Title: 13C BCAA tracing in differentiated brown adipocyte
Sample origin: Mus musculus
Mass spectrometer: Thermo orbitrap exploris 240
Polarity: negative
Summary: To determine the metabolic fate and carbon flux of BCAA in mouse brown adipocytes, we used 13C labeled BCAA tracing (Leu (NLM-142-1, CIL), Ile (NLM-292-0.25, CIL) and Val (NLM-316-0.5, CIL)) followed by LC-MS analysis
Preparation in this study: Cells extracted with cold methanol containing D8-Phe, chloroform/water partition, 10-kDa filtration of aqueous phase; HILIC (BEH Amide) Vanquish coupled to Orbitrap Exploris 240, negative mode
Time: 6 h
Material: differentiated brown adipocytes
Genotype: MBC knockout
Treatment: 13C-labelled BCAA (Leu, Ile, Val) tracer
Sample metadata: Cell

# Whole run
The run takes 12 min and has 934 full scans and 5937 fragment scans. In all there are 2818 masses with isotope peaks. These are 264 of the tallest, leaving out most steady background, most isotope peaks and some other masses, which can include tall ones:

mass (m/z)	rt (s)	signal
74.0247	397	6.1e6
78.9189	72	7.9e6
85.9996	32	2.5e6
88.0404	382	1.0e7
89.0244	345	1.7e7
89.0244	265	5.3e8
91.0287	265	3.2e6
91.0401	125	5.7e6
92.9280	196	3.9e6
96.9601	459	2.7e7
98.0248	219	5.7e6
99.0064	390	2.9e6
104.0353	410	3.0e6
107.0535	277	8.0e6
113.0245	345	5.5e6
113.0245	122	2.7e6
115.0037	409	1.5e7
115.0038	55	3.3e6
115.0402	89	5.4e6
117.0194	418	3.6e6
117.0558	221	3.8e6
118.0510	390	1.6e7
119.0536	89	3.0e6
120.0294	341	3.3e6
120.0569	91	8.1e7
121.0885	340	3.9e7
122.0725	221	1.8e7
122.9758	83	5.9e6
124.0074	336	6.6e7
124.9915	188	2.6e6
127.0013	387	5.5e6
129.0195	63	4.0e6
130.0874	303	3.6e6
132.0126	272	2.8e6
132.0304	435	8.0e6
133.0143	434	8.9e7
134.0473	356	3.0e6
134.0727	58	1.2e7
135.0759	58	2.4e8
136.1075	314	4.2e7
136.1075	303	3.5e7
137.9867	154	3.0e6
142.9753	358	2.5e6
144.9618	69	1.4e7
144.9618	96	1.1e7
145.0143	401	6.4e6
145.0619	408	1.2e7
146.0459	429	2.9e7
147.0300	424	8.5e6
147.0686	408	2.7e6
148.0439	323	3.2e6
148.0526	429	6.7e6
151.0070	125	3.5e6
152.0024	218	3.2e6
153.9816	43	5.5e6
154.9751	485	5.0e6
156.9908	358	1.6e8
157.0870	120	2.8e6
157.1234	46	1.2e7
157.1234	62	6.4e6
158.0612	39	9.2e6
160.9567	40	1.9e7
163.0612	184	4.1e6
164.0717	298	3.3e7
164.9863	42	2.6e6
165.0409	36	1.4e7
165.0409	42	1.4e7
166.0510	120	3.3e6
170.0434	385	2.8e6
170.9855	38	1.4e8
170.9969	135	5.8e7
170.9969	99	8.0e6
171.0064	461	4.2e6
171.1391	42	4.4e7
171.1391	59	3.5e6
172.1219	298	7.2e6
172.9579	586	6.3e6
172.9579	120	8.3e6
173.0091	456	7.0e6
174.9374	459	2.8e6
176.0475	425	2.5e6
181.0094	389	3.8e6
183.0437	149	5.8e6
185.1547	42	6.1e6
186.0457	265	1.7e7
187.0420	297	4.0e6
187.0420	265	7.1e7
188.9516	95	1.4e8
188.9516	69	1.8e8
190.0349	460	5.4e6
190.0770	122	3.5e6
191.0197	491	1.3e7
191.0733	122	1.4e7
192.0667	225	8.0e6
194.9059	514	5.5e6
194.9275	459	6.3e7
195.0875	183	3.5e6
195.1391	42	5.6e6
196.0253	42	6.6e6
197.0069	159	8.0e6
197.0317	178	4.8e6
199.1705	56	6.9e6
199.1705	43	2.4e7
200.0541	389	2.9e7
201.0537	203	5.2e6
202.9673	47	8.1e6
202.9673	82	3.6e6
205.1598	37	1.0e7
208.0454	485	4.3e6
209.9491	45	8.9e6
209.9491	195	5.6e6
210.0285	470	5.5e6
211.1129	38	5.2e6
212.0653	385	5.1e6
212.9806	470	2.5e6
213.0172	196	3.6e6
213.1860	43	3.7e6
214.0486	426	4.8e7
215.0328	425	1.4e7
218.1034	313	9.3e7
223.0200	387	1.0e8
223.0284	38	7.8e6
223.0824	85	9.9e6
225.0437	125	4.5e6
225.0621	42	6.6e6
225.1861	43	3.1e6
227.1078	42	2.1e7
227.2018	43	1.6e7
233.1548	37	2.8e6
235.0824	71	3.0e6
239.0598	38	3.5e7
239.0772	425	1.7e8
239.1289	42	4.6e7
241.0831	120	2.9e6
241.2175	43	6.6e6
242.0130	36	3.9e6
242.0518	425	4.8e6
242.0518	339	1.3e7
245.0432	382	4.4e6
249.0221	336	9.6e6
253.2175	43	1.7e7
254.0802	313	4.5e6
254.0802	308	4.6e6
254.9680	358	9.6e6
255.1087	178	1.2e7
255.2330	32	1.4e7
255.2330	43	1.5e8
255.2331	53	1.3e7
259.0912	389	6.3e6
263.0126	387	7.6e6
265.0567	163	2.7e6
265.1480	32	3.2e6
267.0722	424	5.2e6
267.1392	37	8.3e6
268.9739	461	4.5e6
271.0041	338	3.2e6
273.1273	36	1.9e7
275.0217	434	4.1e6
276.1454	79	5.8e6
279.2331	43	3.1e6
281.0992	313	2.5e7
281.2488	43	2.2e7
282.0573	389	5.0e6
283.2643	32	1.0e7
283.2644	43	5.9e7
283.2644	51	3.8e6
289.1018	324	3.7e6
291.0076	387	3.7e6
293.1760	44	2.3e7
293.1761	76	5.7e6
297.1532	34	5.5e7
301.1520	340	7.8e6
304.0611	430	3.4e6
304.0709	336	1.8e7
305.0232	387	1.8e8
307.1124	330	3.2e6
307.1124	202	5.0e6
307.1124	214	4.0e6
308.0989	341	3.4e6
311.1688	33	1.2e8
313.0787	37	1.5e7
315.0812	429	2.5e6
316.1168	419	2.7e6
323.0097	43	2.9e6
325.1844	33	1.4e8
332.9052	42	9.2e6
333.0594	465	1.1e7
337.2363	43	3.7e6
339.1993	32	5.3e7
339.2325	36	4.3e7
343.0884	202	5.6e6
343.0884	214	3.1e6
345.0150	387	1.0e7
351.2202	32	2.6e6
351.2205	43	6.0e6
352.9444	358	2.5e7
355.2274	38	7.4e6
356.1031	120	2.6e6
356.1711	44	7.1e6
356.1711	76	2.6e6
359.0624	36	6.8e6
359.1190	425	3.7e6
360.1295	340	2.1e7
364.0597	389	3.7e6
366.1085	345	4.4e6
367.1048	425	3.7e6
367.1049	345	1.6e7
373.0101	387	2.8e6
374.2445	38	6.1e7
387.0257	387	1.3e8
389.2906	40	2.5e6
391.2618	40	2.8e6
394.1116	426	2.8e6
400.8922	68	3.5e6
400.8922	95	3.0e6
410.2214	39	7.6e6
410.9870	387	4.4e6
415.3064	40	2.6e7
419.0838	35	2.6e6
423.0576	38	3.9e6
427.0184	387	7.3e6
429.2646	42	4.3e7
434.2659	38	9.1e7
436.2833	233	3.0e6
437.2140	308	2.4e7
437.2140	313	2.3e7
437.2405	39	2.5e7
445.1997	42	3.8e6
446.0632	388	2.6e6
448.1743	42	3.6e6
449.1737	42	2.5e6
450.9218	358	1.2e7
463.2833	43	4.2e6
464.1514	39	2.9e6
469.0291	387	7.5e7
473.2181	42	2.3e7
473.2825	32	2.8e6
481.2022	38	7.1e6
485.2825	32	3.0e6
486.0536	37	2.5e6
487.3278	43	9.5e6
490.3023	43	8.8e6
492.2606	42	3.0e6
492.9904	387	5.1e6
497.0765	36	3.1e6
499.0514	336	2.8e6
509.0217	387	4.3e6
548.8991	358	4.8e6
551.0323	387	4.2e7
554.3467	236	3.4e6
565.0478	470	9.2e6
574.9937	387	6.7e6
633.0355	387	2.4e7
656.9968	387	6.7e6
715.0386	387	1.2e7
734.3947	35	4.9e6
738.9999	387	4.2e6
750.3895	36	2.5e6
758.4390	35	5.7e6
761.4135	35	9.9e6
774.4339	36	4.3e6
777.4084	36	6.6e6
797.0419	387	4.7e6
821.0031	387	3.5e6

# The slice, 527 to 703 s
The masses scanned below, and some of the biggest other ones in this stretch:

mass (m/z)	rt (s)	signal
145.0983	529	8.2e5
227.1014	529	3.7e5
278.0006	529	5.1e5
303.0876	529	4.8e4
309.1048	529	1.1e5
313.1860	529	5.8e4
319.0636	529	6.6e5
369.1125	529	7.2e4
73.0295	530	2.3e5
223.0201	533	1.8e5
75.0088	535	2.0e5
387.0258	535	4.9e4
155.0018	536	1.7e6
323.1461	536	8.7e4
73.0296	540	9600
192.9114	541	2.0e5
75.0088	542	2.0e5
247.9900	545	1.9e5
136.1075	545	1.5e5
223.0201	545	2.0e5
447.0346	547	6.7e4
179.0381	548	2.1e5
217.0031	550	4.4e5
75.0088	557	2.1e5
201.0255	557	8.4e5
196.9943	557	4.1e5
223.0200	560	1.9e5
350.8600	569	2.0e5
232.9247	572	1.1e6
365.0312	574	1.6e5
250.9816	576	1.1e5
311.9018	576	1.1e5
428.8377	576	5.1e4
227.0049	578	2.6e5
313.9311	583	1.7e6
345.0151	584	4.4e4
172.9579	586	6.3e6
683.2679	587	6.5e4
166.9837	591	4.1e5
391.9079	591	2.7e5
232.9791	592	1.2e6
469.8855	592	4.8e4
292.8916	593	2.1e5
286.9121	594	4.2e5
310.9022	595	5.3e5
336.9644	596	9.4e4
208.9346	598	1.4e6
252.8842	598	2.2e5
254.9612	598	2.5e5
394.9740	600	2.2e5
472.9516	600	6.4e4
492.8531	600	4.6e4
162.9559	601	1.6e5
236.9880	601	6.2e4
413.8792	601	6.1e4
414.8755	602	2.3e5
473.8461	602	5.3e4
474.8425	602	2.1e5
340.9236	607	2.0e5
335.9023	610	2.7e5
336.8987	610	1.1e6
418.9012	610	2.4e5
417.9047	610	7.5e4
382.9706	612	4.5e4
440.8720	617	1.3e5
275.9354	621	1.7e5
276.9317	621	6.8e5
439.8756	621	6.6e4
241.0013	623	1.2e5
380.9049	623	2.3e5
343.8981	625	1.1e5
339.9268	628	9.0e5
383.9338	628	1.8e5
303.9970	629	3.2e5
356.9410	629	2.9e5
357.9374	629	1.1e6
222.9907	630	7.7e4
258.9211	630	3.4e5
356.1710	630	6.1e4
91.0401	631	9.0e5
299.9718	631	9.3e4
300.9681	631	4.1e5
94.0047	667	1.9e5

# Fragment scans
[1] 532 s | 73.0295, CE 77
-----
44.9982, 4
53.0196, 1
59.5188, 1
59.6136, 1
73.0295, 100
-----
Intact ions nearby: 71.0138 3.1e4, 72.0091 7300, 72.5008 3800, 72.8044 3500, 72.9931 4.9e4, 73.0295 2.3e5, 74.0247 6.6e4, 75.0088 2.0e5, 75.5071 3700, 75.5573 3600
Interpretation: The ion is C3H5O2-. A better scan would help confirm this.
Possible structures for C3H6O2 [M-H]- (probability):
propionate, CCC(=O)O (26%)
something else (74%)
Peak assignments:
44.9982: CHO2- (C2H4 lost)
73.0295: C3H5O2- precursor

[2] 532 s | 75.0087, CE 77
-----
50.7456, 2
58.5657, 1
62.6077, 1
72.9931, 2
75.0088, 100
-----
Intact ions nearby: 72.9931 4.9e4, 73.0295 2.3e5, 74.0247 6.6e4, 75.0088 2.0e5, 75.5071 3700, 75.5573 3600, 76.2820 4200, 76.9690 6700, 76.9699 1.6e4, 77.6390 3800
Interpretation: The ion is C2H3O3-. A better scan would help confirm this.

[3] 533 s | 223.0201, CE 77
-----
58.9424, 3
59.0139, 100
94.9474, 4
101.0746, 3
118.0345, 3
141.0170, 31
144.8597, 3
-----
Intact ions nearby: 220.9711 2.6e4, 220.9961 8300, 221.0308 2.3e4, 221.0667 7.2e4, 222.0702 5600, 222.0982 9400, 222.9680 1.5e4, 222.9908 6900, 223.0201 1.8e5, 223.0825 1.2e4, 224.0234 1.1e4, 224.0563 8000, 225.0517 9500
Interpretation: Probably not a sample metabolite as such: salt cluster ion, C6H9O6Na2-.

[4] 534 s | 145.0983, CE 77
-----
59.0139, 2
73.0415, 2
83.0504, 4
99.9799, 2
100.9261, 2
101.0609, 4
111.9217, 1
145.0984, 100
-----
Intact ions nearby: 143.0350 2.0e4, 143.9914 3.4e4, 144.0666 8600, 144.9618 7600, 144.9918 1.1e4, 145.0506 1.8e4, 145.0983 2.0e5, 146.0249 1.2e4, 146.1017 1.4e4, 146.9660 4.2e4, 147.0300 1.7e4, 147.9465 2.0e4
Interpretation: Ion C6H13N2O2-, likely [M-H]- of C6H14N2O2; structure open.
Peak assignments:
59.0139: C2H3O2- (C4H10N2 lost)
73.0415: C2H5N2O- (C4H8O lost)
83.0504: C5H7O- (CH6N2O lost)
101.0609: C5H9O2- (CH4N2 lost)
145.0984: C6H13N2O2- precursor

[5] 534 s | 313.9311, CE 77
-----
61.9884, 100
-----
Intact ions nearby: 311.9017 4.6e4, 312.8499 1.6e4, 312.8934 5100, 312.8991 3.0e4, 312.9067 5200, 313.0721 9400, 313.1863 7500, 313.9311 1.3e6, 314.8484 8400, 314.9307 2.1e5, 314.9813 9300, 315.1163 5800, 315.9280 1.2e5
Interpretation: Likely inorganic or metal-containing ion.

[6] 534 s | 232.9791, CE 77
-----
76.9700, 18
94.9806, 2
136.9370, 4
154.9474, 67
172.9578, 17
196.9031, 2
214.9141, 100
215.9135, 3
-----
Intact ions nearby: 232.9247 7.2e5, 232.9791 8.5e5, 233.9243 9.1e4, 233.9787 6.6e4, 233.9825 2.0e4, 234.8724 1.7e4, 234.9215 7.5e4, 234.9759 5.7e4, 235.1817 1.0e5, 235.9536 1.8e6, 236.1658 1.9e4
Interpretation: Likely inorganic or metal-containing ion.

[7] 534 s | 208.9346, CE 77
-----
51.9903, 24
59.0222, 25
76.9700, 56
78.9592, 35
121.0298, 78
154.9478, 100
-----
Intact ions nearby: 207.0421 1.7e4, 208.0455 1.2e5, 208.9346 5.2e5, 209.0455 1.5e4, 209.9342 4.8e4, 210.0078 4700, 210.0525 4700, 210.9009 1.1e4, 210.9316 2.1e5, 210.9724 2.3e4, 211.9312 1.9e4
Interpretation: Likely inorganic or metal-containing ion.

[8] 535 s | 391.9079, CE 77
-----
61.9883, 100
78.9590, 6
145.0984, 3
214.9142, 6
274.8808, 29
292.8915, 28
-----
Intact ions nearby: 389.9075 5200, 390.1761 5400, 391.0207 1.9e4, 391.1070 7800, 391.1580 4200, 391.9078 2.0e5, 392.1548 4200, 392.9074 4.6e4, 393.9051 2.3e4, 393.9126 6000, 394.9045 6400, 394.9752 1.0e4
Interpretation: Likely inorganic or metal-containing ion.

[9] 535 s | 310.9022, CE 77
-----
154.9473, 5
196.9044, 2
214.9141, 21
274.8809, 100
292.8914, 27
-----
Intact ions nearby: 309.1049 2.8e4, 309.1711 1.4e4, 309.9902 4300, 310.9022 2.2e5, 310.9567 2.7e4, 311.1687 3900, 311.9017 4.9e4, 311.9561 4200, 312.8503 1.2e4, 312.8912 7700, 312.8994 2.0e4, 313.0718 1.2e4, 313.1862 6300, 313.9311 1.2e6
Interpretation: Likely inorganic or metal-containing ion.

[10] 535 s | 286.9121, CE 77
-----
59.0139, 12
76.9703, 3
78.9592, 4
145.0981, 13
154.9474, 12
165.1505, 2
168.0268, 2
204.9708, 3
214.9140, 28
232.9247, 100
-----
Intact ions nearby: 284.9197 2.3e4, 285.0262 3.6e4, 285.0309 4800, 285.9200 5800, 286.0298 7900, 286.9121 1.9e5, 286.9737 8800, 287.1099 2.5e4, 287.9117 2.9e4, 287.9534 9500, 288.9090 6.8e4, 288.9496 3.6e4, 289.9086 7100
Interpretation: By mass alone: 59.0139 C2H3O2-. Ranked ion formulas (unconfirmed): C10H5BrClO3-, score 0.17. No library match.

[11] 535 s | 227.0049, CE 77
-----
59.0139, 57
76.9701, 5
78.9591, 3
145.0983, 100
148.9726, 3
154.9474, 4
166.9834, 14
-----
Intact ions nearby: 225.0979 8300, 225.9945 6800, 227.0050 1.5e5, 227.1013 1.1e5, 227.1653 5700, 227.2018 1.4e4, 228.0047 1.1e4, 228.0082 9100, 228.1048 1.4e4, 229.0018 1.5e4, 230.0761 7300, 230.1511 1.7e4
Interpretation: Precursor loses C2H4O2 to 166.9834. No confident formula. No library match.

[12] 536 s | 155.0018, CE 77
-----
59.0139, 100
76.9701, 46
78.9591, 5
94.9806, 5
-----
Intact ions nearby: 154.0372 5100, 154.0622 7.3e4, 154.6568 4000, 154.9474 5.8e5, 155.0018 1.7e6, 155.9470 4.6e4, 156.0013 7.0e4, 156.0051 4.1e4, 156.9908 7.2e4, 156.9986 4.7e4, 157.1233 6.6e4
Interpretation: Likely inorganic or metal-containing ion. A better scan would help confirm this.

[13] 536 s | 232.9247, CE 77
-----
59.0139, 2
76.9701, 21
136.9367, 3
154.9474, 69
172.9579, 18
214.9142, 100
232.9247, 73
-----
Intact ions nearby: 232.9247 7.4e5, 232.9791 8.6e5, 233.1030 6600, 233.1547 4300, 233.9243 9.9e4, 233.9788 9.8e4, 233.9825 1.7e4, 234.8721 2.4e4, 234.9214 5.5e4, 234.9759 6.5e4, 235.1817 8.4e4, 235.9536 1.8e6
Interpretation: Likely inorganic or metal-containing ion. The spectrum may be mixed.

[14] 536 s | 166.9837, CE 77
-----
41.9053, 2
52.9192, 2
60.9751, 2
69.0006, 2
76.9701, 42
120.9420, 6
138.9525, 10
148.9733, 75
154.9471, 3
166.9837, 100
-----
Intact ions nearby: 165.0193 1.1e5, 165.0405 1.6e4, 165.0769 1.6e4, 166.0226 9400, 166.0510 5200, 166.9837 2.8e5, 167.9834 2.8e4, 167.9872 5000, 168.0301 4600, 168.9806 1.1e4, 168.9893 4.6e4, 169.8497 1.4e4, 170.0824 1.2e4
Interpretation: Likely inorganic or metal-containing ion.

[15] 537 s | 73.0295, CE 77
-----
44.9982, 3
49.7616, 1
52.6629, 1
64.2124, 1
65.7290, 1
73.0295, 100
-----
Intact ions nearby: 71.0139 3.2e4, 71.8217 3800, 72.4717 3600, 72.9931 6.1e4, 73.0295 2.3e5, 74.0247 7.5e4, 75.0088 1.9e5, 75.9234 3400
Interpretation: The ion is C3H5O2-. A better scan would help confirm this.

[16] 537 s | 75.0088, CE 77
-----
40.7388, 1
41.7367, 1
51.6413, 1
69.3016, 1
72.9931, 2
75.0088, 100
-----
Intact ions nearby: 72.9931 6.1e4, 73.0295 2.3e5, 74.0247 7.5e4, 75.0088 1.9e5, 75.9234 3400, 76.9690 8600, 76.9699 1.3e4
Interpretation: The ion is C2H3O3-. A better scan would help confirm this.

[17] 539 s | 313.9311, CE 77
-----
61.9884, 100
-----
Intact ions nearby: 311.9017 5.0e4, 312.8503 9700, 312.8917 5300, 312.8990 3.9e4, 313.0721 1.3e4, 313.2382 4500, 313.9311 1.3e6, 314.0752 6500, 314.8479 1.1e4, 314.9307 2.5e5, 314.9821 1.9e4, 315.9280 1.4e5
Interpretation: Likely inorganic or metal-containing ion.

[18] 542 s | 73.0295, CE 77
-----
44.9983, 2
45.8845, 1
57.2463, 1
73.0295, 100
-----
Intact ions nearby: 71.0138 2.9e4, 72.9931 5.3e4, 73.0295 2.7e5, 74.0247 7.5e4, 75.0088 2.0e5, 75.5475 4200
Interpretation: The ion is C3H5O2-. A better scan would help confirm this.
Possible structures for C3H6O2 [M-H]- (probability):
propionate, CCC(=O)O (9%)
Hydroxyacetone, CC(=O)CO (5%)
Methyl acetate, COC(C)=O (3%)
something else (83%)
Peak assignments:
44.9983: CHO2- (C2H4 lost)
73.0295: C3H5O2- precursor

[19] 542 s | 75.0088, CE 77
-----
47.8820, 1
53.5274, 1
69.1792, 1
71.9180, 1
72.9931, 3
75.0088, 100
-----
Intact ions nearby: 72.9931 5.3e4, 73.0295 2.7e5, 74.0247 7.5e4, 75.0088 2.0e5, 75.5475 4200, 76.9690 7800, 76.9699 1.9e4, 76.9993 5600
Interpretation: The ion is C2H3O3-. A better scan would help confirm this.

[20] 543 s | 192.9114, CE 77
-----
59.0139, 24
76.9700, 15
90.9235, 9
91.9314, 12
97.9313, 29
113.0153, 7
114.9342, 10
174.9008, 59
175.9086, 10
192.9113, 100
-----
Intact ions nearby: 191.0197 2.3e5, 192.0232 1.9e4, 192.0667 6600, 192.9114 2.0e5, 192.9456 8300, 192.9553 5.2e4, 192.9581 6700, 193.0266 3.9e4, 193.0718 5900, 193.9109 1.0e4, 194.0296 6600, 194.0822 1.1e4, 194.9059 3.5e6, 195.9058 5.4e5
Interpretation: Likely inorganic or metal-containing ion.

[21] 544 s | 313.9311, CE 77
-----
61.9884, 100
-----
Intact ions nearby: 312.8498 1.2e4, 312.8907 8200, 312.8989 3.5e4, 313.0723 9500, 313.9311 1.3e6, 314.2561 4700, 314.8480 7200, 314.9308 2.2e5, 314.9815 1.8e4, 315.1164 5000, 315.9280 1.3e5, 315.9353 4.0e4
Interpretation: Likely inorganic or metal-containing ion.

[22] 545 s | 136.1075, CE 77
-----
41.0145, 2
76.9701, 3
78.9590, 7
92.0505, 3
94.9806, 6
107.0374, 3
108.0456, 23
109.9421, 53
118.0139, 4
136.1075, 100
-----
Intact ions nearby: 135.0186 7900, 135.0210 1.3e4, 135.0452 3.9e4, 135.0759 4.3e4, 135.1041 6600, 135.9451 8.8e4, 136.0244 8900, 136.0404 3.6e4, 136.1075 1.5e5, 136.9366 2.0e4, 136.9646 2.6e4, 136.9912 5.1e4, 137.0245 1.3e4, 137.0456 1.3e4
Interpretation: No confident formula. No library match.

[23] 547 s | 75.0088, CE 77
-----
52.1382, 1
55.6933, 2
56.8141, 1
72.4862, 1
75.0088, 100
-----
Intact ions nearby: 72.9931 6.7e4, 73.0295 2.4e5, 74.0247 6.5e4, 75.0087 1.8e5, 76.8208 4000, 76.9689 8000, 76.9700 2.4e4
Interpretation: The ion is C2H3O3-. A better scan would help confirm this.

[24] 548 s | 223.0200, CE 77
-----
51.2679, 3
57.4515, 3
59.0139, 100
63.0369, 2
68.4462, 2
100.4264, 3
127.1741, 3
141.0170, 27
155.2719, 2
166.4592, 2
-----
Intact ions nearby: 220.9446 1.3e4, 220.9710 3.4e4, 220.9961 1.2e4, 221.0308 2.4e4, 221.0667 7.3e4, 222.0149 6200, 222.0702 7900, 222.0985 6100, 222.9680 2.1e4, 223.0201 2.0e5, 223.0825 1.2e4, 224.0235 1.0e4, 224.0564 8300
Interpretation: Probably not a sample metabolite as such: salt cluster ion, C6H9O6Na2-. A better scan would help confirm this.

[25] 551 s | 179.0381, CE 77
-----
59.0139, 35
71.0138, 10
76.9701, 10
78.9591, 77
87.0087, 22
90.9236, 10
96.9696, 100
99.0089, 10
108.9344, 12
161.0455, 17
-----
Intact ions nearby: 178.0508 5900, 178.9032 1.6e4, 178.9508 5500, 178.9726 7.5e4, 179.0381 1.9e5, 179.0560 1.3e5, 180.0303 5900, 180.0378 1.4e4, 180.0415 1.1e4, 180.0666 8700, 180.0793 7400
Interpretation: By mass alone: 87.0087 C3H3O3-, 71.0138 C3H3O2-, 59.0139 C2H3O2-. No confident formula. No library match. The spectrum may be mixed.

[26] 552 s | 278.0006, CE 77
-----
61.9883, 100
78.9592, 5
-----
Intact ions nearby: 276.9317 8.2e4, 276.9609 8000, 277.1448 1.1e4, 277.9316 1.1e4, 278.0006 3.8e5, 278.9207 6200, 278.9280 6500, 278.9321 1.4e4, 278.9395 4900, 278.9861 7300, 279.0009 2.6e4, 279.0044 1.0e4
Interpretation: Ranked ion formulas (unconfirmed): C7H9N3O5PS-, score 0.52. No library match.

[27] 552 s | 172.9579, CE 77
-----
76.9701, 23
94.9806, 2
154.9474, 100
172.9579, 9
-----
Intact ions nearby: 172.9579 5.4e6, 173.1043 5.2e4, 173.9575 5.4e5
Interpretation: Likely inorganic or metal-containing ion.

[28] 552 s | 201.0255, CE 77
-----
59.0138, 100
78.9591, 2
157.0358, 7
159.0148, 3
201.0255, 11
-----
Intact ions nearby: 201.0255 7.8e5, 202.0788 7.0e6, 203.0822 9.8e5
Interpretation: Ranked ion formulas (unconfirmed): C5H13O4S2-, score 0.10. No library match.

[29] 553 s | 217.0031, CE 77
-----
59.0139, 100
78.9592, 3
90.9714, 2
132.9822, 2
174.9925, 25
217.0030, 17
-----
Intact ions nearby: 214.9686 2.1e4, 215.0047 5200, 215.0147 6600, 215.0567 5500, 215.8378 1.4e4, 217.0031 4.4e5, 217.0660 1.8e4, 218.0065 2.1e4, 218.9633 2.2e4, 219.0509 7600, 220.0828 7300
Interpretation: Precursor loses C2H2O to 174.9925. By mass alone: 59.0139 C2H3O2-. Ranked ion formulas (unconfirmed): C4H11O6P2-, score 0.21. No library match.

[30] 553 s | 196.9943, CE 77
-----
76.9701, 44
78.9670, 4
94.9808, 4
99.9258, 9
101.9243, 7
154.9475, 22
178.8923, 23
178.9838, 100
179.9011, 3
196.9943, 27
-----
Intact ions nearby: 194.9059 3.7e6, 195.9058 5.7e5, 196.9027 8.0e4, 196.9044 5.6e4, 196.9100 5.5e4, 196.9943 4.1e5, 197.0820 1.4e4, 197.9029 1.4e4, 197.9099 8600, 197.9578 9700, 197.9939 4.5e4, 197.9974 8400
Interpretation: Likely inorganic or metal-containing ion.

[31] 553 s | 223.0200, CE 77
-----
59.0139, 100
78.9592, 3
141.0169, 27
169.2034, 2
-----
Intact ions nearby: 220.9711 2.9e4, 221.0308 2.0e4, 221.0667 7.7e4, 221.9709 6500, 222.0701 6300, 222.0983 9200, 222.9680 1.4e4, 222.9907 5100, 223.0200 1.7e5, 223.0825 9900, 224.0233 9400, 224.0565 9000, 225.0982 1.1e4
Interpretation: Probably not a sample metabolite as such: salt cluster ion, C6H9O6Na2-.

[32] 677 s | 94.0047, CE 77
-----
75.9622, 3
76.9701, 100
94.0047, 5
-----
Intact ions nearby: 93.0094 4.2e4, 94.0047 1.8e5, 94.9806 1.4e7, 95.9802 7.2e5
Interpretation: Likely inorganic or metal-containing ion.

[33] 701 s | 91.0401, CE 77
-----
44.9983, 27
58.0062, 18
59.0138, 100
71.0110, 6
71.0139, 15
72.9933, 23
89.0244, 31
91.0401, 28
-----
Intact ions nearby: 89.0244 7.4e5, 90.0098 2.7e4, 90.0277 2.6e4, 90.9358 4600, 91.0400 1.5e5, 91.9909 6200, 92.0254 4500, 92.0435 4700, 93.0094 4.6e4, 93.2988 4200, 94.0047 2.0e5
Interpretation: Tentatively Glycerol, OCC(O)CO (C3H8O3, [M-H]-). Likely class: Organooxygen compounds.
Possible structures for C3H8O3 [M-H]- (probability):
Glycerol, OCC(O)CO (67%)
something else (33%)
Peak assignments:
44.9983: CHO2- (C2H6O lost)
59.0138: C2H3O2- (CH4O lost)
91.0401: C3H7O3- precursor

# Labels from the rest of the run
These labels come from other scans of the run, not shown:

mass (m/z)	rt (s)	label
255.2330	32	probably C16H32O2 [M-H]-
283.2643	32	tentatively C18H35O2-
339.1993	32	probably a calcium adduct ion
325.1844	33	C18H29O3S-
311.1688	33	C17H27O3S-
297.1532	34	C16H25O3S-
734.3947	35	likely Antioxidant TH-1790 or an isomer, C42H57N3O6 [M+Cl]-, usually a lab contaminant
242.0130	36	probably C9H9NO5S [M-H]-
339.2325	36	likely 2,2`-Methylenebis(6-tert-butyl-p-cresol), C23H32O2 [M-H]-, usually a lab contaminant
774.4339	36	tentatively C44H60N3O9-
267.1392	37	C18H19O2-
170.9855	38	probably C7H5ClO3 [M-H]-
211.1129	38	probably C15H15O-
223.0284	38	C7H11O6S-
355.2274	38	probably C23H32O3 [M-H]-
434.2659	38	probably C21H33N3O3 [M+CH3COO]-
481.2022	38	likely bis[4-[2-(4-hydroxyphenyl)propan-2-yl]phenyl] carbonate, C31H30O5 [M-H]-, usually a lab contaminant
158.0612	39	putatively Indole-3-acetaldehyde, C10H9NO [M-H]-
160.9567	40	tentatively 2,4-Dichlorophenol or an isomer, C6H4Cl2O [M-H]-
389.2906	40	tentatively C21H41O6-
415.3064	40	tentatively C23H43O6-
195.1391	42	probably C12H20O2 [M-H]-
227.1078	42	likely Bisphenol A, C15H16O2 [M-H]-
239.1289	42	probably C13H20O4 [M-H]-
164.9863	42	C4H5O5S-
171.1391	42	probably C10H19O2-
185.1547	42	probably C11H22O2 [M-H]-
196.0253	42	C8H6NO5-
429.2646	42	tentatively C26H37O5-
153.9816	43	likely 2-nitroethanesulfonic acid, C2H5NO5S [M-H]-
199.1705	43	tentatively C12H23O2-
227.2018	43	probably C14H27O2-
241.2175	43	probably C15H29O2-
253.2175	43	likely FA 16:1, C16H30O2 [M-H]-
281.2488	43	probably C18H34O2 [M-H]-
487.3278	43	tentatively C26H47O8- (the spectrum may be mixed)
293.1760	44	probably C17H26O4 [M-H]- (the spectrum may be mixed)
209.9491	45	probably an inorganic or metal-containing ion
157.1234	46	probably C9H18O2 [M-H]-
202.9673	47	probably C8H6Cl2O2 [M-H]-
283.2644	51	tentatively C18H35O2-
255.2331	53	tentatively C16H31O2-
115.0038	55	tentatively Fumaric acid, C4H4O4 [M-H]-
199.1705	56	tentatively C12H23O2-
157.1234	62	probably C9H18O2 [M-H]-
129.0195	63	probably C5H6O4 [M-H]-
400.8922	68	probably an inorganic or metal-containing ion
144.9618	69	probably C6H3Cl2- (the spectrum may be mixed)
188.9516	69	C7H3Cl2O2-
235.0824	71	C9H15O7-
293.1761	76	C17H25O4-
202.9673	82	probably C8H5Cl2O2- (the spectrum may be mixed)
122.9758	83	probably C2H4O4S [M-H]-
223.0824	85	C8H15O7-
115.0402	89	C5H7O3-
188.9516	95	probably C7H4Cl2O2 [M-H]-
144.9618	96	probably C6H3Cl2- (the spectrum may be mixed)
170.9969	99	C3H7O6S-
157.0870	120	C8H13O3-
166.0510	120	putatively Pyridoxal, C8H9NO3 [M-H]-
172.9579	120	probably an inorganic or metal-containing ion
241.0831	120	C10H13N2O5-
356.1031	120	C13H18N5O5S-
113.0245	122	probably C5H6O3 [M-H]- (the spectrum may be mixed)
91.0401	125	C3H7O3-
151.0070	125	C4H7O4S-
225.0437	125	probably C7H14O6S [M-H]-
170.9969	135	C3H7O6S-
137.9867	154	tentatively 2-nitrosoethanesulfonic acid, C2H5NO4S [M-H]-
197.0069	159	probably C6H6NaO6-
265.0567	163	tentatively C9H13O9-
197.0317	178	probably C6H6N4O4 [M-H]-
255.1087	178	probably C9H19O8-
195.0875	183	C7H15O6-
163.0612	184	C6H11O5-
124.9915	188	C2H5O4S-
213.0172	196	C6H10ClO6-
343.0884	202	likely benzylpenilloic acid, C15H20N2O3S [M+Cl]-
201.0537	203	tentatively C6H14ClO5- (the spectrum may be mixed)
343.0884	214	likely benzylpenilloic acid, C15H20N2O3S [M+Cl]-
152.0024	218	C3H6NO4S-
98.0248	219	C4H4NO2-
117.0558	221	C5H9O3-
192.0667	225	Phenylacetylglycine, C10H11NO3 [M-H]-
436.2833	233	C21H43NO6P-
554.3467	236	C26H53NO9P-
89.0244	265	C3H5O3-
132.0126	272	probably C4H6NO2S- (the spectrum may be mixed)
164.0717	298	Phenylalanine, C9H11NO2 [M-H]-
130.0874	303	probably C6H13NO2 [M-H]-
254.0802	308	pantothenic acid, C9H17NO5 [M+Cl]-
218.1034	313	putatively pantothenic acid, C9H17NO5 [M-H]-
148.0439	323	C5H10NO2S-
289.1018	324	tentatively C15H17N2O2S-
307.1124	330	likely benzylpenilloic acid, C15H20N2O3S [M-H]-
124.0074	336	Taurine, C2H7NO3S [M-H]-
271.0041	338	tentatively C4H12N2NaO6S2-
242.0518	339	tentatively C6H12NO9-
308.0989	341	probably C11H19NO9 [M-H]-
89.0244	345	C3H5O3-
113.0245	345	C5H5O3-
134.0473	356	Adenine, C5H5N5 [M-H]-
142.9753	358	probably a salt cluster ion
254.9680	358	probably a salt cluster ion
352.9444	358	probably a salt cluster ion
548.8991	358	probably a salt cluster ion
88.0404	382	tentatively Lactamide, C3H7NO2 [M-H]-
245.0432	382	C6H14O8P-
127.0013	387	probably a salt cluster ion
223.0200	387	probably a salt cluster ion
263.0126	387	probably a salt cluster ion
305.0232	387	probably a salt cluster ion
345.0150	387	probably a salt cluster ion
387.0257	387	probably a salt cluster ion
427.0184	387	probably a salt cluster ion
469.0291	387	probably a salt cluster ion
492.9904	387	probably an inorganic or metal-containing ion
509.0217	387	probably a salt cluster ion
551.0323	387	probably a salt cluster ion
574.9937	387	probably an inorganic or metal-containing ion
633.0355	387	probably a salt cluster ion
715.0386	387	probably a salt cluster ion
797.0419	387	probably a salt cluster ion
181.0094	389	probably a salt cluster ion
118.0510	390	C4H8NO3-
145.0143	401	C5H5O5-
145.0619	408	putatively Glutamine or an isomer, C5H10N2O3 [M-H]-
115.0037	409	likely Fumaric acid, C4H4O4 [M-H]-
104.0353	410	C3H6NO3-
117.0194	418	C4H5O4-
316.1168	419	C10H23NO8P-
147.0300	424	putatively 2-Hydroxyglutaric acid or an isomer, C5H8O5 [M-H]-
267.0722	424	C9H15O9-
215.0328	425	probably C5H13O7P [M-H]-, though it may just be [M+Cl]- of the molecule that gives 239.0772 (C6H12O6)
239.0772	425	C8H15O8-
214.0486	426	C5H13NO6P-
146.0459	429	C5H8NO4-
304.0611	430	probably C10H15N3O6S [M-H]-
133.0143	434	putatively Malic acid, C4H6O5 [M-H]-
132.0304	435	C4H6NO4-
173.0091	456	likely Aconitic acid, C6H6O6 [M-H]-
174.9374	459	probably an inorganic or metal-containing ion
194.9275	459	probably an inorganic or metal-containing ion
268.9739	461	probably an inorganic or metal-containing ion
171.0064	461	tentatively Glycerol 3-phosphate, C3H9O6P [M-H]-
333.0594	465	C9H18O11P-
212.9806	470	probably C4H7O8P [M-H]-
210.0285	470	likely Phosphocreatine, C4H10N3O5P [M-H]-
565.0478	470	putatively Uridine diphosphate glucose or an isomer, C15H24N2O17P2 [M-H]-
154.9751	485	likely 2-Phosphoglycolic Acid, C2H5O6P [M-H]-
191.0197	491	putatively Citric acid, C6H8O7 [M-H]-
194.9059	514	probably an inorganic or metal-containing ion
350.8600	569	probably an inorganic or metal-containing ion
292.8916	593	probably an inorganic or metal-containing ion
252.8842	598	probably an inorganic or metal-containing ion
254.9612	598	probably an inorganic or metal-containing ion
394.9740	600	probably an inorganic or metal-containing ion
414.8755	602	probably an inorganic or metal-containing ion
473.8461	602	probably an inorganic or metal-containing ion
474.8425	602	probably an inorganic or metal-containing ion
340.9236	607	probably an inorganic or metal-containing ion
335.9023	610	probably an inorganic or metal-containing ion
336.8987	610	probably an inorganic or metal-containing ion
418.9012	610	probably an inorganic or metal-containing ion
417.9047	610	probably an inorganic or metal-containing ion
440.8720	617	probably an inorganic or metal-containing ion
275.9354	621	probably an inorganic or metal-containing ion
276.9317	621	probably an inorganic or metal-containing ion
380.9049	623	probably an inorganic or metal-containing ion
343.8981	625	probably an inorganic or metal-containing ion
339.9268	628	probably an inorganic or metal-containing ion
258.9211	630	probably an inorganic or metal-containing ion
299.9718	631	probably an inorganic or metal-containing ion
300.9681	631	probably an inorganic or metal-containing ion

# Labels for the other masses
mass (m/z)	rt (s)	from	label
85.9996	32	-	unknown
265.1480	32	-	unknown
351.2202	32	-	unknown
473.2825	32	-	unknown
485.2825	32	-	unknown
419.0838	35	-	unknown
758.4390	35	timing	probably [M+CH3COO]- of the molecule that gives 734.3947 (likely Antioxidant TH-1790 or an isomer), usually a lab contaminant
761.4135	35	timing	probably [M+NO3]- of the molecule that gives 734.3947 (likely Antioxidant TH-1790 or an isomer), usually a lab contaminant
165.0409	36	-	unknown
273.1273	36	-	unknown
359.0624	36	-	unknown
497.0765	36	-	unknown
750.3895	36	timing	probably [M+Cl]- of the molecule that gives 774.4339 (tentatively C42H57N3O7)
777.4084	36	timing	probably [M+NO3]- of the molecule that gives 774.4339 (tentatively C42H57N3O7)
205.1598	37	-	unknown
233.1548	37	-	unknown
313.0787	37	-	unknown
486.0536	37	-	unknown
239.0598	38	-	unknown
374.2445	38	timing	probably [M-H]- of the molecule that gives 434.2659 (C21H33N3O3)
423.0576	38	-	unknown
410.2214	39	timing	probably [M+Cl]- of the molecule that gives 434.2659 (C21H33N3O3)
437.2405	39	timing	probably [M+NO3]- of the molecule that gives 434.2659 (C21H33N3O3)
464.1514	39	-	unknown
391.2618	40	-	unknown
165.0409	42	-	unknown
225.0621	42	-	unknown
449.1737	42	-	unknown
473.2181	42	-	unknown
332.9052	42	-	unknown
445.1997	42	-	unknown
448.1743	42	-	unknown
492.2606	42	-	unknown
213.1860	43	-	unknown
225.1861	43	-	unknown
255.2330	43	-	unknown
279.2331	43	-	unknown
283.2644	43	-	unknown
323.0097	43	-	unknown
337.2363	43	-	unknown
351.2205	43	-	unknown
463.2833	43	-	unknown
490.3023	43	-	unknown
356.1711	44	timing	probably [M+NO3]- of the molecule that gives 293.1760 (C17H26O4)
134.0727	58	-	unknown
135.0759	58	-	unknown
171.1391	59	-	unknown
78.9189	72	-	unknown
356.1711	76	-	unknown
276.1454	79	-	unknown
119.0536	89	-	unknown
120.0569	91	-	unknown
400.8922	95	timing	probably [2M+Na-2H]- of the molecule that gives 188.9516 (C7H4Cl2O2)
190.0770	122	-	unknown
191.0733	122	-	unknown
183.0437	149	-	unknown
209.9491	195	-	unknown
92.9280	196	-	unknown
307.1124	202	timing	probably [M-H]- of the molecule that gives 343.0884 (likely benzylpenilloic acid)
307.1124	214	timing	probably [M-H]- of the molecule that gives 343.0884 (likely benzylpenilloic acid)
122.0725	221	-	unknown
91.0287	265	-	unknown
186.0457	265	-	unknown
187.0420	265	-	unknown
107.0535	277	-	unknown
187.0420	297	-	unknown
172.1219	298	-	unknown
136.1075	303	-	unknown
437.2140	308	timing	probably [2M-H]- of the molecule that gives 254.0802 (pantothenic acid)
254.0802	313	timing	probably [M+Cl]- of the molecule that gives 218.1034 (putatively pantothenic acid)
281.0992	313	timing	probably [M+NO3]- of the molecule that gives 218.1034 (putatively pantothenic acid)
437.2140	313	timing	probably [2M-H]- of the molecule that gives 218.1034 (putatively pantothenic acid)
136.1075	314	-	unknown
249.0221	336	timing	probably [2M-H]- of the molecule that gives 124.0074 (Taurine)
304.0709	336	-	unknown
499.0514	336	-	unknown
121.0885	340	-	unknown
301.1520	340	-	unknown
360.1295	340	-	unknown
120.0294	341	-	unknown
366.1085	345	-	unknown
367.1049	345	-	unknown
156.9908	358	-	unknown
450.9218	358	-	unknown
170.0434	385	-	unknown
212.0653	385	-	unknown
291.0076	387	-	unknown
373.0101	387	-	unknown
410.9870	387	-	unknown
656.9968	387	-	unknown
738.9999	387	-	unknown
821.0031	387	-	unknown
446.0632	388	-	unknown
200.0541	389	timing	probably [M-H+CH3COONa]- of the molecule that gives 118.0510 (C4H9NO3)
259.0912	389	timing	probably [2M+Na-2H]- of the molecule that gives 118.0510 (C4H9NO3)
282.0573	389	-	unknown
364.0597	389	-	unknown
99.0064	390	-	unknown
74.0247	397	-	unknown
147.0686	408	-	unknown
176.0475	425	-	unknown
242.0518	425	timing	probably [M+NO3]- of the molecule that gives 239.0772 (C6H12O6)
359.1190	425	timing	probably [2M-H]- of the molecule that gives 239.0772 (C6H12O6)
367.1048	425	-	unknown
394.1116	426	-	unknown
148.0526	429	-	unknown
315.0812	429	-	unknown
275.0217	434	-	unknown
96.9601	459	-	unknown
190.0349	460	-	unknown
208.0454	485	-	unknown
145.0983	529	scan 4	probably C6H14N2O2 [M-H]-
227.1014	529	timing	probably [M-H+CH3COONa]- of the molecule that gives 145.0983 (C6H14N2O2)
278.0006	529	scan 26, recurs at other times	unknown (perhaps background, or a peak's tail)
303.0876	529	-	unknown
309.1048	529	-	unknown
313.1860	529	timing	probably [2M+Na-2H]- of the molecule that gives 145.0983 (C6H14N2O2)
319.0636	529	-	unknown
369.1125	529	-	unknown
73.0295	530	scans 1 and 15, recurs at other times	probably C3H5O2- (perhaps background, or a peak's tail)
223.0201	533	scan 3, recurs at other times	probably a salt cluster ion (perhaps background, or a peak's tail)
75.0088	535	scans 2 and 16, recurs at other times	probably C2H3O3- (perhaps background, or a peak's tail)
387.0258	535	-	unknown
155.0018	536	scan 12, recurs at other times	probably an inorganic or metal-containing ion (perhaps background, or a peak's tail)
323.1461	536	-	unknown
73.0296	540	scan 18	probably C3H5O2-
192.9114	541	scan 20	probably an inorganic or metal-containing ion
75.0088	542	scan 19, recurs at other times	probably C2H3O3- (perhaps background, or a peak's tail)
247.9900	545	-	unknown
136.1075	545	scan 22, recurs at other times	unknown (perhaps background, or a peak's tail)
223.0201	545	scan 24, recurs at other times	probably a salt cluster ion (perhaps background, or a peak's tail)
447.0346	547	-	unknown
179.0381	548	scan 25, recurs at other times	unknown (perhaps background, or a peak's tail)
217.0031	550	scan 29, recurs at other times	unknown (perhaps background, or a peak's tail)
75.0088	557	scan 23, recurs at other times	probably C2H3O3- (perhaps background, or a peak's tail)
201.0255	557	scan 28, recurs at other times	unknown (perhaps background, or a peak's tail)
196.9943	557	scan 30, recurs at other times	probably an inorganic or metal-containing ion (perhaps background, or a peak's tail)
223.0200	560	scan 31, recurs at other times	probably a salt cluster ion (perhaps background, or a peak's tail)
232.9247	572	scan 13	probably an inorganic or metal-containing ion
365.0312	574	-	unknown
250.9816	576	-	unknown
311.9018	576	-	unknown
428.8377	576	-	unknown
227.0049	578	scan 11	unknown
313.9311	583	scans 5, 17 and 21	probably an inorganic or metal-containing ion
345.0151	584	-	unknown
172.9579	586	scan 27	probably an inorganic or metal-containing ion
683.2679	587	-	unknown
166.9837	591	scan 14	probably an inorganic or metal-containing ion
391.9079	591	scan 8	probably an inorganic or metal-containing ion
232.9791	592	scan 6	probably an inorganic or metal-containing ion
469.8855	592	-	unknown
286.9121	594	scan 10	unknown
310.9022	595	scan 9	probably an inorganic or metal-containing ion
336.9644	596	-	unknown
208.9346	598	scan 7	probably an inorganic or metal-containing ion
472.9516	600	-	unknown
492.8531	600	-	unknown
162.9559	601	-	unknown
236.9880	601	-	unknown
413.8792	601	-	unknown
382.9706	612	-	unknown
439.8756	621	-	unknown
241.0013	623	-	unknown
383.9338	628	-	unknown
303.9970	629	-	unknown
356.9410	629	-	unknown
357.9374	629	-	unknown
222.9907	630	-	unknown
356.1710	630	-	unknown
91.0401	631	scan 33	tentatively Glycerol, C3H8O3 [M-H]-
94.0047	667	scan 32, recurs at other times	probably an inorganic or metal-containing ion (perhaps background, or a peak's tail)

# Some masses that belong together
- At 35 s, 3 masses probably come from one molecule, likely Antioxidant TH-1790 or an isomer (C42H57N3O6), usually a lab contaminant: 734.3947 [M+Cl]-, 758.4390 [M+CH3COO]- and 761.4135 [M+NO3]-.
- At 36 s, 3 masses probably come from one molecule, C42H57N3O7: 774.4339 [M+CH3COO]-, 750.3895 [M+Cl]- and 777.4084 [M+NO3]-.
- At 38 s, 4 masses probably come from one molecule, C21H33N3O3: 434.2659 [M+CH3COO]-, 374.2445 [M-H]-, 410.2214 [M+Cl]- and 437.2405 [M+NO3]-.
- At 44 s, 2 masses probably come from one molecule, C17H26O4: 293.1760 [M-H]- and 356.1711 [M+NO3]-.
- At 95 s, 2 masses probably come from one molecule, C7H4Cl2O2: 188.9516 [M-H]- and 400.8922 [2M+Na-2H]-.
- At 202 s, 2 masses probably come from one molecule, likely benzylpenilloic acid (C15H20N2O3S): 343.0884 [M+Cl]- and 307.1124 [M-H]-.
- At 214 s, 2 masses probably come from one molecule, likely benzylpenilloic acid (C15H20N2O3S): 343.0884 [M+Cl]- and 307.1124 [M-H]-.
- At 308 s, 2 masses probably come from one molecule, pantothenic acid (C9H17NO5): 254.0802 [M+Cl]- and 437.2140 [2M-H]-.
- At 313 s, 4 masses probably come from one molecule, putatively pantothenic acid (C9H17NO5): 218.1034 [M-H]-, 254.0802 [M+Cl]-, 281.0992 [M+NO3]- and 437.2140 [2M-H]-.
- At 336 s, 2 masses probably come from one molecule, Taurine (C2H7NO3S): 124.0074 [M-H]- and 249.0221 [2M-H]-.
- At 390 s, 3 masses probably come from one molecule, C4H9NO3: 118.0510 [M-H]-, 200.0541 [M-H+CH3COONa]- and 259.0912 [2M+Na-2H]-.
- At 425 s, 3 masses probably come from one molecule, C6H12O6: 239.0772 [M+CH3COO]-, 242.0518 [M+NO3]- and 359.1190 [2M-H]-.
- At 529 s, 3 masses probably come from one molecule, C6H14N2O2: 145.0983 [M-H]-, 227.1014 [M-H+CH3COONa]- and 313.1860 [2M+Na-2H]-.